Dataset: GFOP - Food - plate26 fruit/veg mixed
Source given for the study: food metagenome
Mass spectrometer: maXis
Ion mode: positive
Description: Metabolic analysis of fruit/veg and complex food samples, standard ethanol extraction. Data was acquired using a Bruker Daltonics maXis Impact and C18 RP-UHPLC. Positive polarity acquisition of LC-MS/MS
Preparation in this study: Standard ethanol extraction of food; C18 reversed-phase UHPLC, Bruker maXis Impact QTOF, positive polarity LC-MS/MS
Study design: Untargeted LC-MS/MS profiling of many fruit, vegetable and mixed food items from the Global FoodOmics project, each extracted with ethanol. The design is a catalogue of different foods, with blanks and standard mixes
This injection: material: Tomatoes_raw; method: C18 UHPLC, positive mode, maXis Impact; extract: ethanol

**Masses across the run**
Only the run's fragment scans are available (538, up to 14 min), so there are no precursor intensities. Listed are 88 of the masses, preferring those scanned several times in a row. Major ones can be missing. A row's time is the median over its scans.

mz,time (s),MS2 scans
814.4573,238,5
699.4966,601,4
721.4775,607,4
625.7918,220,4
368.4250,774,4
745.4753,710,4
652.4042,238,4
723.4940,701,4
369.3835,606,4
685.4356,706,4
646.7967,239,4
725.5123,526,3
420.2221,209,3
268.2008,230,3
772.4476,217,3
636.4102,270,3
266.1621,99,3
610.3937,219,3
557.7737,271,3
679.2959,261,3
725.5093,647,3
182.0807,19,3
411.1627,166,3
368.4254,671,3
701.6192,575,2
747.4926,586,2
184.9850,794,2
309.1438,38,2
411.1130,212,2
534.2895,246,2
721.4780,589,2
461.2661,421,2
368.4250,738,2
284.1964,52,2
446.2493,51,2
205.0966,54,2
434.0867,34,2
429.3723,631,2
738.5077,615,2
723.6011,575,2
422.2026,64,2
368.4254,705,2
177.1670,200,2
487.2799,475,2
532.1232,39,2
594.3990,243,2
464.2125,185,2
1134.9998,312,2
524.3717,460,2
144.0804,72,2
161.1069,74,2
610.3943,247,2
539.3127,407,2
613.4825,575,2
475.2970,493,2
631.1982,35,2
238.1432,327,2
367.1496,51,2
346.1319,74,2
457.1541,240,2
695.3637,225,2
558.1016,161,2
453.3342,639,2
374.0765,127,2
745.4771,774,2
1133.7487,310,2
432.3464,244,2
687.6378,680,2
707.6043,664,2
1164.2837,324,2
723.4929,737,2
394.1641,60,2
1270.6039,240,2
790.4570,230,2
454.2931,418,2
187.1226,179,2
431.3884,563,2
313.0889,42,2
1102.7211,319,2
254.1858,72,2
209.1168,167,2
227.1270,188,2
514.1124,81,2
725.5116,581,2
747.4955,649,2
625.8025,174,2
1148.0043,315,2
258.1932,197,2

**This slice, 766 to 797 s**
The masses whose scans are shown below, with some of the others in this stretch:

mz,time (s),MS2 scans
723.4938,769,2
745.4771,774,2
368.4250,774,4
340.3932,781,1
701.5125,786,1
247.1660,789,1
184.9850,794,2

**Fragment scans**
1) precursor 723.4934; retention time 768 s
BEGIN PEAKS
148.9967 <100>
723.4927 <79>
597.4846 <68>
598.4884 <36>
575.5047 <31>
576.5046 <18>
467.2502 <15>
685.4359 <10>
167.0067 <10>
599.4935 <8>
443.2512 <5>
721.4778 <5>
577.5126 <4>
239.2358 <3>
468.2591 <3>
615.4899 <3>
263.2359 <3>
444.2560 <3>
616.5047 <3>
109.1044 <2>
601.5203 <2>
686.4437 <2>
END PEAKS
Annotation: [M+Na]+ of C39H73O8P; a weak lead is CCCCCC=CCC=CCCCCCCCC(=O)OCC(COP(=O)(O)OCC)OC(=O)CCCCCCCCCCCCCCC or something close to it.
Peak formulas, by exact mass:
  148.9967 C2H7NaO4P+
  167.0067 C2H9NaO5P+
  467.2502 C23H41NaO6P+
  723.4927 C39H73NaO8P+ (precursor)

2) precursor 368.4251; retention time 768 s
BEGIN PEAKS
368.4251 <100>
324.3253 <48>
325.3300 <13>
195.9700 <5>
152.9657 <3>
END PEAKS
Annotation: Ion formula probably C25H54N+.

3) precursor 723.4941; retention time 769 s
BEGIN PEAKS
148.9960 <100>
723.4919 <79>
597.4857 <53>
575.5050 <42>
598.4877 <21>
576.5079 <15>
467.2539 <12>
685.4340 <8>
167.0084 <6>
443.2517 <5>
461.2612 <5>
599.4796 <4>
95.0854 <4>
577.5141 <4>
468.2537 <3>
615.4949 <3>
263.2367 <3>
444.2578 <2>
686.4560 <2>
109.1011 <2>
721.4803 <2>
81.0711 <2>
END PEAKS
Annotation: [M+Na]+ of C39H73O8P; a weak lead is CCCCCC=CCC=CCCCCCCCC(=O)OCC(COP(=O)(O)OCC)OC(=O)CCCCCCCCCCCCCCC or something close to it. Class: Glycerophospholipids.
Peak formulas, by exact mass:
  148.9960 C2H7NaO4P+
  167.0084 C2H9NaO5P+
  461.2612 C21H43NaO7P+
  467.2539 C23H41NaO6P+
  575.5050 C37H67O4+
  723.4919 C39H73NaO8P+ (precursor)

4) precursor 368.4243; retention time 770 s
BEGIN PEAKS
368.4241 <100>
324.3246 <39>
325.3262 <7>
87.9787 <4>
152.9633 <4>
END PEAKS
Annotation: Ion formula probably C25H54N+.

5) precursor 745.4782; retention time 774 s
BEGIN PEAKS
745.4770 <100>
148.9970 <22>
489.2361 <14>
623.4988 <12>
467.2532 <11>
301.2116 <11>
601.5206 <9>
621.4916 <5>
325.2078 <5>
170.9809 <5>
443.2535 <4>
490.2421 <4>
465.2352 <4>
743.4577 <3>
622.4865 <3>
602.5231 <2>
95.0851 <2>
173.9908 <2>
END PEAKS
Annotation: Comes out with scan 1, and the two masses fit one molecule, C39H73O8P, as [M+Na]+ there and [M+2Na-H]+ here. Without that clue: Ion formula probably C41H71NaO8P+. This spectrum alone may not be enough to confirm it.
Peak formulas, by exact mass:
  95.0851 C7H11+
  148.9970 C2H7NaO4P+
  170.9809 C4H5NaO4P+
  301.2116 C18H30NaO2+
  465.2352 C23H39NaO6P+
  489.2361 C25H39NaO6P+
  623.4988 C39H68NaO4+
  745.4770 C41H71NaO8P+ (precursor)
Possible structures for C41H71O8P [M+Na]+ (probability):
  CCC=CCC=CCC=CCCCCCCCC(=O)OC(COC(=O)CCCCCCCC=CCC=CCCCCC)COP(=O)(O)OCC (0.19)
  not listed (0.81)

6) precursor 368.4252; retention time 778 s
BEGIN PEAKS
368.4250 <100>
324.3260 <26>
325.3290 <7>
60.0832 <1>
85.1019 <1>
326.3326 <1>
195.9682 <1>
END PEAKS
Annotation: Ion formula probably C25H54N+. This scan alone may not settle the call.

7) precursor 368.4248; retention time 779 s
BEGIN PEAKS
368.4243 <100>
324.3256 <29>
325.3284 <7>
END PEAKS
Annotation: Ion formula probably C25H54N+.

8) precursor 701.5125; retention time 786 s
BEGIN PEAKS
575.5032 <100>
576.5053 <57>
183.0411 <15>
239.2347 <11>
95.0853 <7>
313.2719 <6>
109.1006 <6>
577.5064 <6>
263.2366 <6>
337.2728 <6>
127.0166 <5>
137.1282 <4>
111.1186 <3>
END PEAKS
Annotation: [M+H]+ of C39H73O8P; a weak lead is 1-palmitoyl-2-linoleoyl-glycero-3-phosphoethanol, CCCCCC=CCC=CCCCCCCCC(=O)OC(COC(=O)CCCCCCCCCCCCCCC)COP(=O)(O)OCC or something close to it.
Peak formulas, by exact mass:
  95.0853 C7H11+
  109.1006 C8H13+
  183.0411 C5H12O5P+
  239.2347 C16H31O+
  263.2366 C18H31O+
  313.2719 C19H37O3+
  337.2728 C21H37O3+
  575.5032 C37H67O4+

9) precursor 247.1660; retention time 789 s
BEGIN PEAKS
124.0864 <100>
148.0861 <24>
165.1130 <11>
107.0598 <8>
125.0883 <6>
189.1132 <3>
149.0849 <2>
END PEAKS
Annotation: Ion formula probably C12H19N6+.
Peak formulas, by exact mass:
  107.0598 C6H7N2+
  124.0864 C6H10N3+
  148.0861 C8H10N3+
  165.1130 C8H13N4+

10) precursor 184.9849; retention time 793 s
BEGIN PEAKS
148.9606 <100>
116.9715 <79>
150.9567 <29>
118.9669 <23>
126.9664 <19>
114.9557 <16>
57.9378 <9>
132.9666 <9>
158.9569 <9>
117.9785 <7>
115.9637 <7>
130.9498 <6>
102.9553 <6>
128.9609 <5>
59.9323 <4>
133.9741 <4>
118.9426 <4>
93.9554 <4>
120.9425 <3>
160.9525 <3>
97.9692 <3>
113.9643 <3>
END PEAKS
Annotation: Likely inorganic or metal-containing ion.

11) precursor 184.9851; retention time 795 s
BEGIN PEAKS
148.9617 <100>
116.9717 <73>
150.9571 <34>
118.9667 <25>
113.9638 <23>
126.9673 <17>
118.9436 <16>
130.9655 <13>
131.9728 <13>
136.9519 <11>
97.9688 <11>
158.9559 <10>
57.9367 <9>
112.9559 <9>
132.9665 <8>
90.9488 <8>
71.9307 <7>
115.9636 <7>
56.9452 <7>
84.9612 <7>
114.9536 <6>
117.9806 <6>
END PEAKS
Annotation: Likely inorganic or metal-containing ion.

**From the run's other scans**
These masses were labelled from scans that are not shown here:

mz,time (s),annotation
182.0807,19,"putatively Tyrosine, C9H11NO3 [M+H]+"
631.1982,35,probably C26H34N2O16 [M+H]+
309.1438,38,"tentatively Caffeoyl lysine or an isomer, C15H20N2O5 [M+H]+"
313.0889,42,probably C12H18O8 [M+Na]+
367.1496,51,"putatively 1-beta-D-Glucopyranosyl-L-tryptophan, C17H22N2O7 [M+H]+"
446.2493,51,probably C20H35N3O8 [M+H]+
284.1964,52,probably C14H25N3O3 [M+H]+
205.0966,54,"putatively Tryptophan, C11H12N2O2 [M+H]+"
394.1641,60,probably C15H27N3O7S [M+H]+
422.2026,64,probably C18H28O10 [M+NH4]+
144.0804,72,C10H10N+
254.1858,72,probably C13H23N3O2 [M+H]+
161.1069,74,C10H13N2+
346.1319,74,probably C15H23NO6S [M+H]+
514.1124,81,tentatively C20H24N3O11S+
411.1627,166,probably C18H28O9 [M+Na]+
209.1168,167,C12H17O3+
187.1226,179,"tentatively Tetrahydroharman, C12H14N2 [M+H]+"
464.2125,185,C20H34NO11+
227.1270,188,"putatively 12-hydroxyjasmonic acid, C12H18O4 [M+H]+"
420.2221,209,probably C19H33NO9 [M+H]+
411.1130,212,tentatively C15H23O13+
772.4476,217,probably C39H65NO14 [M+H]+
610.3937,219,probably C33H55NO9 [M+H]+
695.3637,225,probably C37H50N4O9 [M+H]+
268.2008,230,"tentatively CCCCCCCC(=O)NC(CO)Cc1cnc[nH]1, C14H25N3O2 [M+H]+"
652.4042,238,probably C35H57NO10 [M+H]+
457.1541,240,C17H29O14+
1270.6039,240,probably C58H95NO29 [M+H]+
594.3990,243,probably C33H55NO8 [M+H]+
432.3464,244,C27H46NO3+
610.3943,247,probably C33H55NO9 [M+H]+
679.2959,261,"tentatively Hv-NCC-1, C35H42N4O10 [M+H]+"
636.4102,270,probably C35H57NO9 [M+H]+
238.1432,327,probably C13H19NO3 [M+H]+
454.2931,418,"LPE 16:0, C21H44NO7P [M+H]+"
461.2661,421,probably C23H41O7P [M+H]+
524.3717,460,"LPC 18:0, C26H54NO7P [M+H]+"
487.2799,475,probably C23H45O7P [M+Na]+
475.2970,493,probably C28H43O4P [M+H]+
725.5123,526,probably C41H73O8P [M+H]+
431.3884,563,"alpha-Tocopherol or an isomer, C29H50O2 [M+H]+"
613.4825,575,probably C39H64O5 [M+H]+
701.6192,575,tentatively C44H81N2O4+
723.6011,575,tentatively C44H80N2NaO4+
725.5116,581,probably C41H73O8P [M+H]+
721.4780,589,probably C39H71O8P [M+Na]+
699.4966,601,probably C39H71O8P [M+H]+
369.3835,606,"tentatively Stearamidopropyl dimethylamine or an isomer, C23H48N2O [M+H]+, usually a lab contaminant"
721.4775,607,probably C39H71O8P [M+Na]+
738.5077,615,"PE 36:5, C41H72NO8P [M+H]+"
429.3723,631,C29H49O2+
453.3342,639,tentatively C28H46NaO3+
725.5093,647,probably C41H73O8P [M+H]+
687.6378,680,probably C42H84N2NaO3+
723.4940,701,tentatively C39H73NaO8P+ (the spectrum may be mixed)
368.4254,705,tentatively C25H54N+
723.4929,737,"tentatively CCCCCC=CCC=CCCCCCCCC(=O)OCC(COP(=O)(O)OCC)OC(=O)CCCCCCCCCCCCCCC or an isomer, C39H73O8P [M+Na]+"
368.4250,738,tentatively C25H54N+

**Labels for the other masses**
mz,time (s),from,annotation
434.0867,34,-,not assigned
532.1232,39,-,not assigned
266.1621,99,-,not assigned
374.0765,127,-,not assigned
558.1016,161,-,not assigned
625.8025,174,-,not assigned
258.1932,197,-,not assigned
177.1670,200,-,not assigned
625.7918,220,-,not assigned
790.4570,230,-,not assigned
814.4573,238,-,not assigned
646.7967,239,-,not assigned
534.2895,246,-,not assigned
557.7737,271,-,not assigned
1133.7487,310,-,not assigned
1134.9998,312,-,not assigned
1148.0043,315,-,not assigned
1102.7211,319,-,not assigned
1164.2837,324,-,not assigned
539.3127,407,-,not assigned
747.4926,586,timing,probably [M+Na]+ of the molecule that gives 725.5116 (C41H73O8P)
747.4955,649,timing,probably [M+Na]+ of the molecule that gives 725.5093 (C41H73O8P)
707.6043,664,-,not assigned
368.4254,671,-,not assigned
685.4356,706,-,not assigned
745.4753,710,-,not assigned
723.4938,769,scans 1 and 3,"tentatively CCCCCC=CCC=CCCCCCCCC(=O)OCC(COP(=O)(O)OCC)OC(=O)CCCCCCCCCCCCCCC or an isomer, C39H73O8P [M+Na]+"
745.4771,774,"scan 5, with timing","tentatively C41H71NaO8P+, though it may just be [M+2Na-H]+ of the molecule that gives 723.4938 (C39H73O8P)"
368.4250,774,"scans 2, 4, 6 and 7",tentatively C25H54N+
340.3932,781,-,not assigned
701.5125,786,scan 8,"tentatively 1-palmitoyl-2-linoleoyl-glycero-3-phosphoethanol or an isomer, C39H73O8P [M+H]+"
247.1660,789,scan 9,tentatively C12H19N6+
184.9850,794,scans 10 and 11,probably an inorganic or metal-containing ion

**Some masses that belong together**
- At 581 s, 2 masses probably come from one molecule, C41H73O8P: 725.5116 [M+H]+ and 747.4926 [M+Na]+.
- At 647 s, 2 masses probably come from one molecule, C41H73O8P: 725.5093 [M+H]+ and 747.4955 [M+Na]+.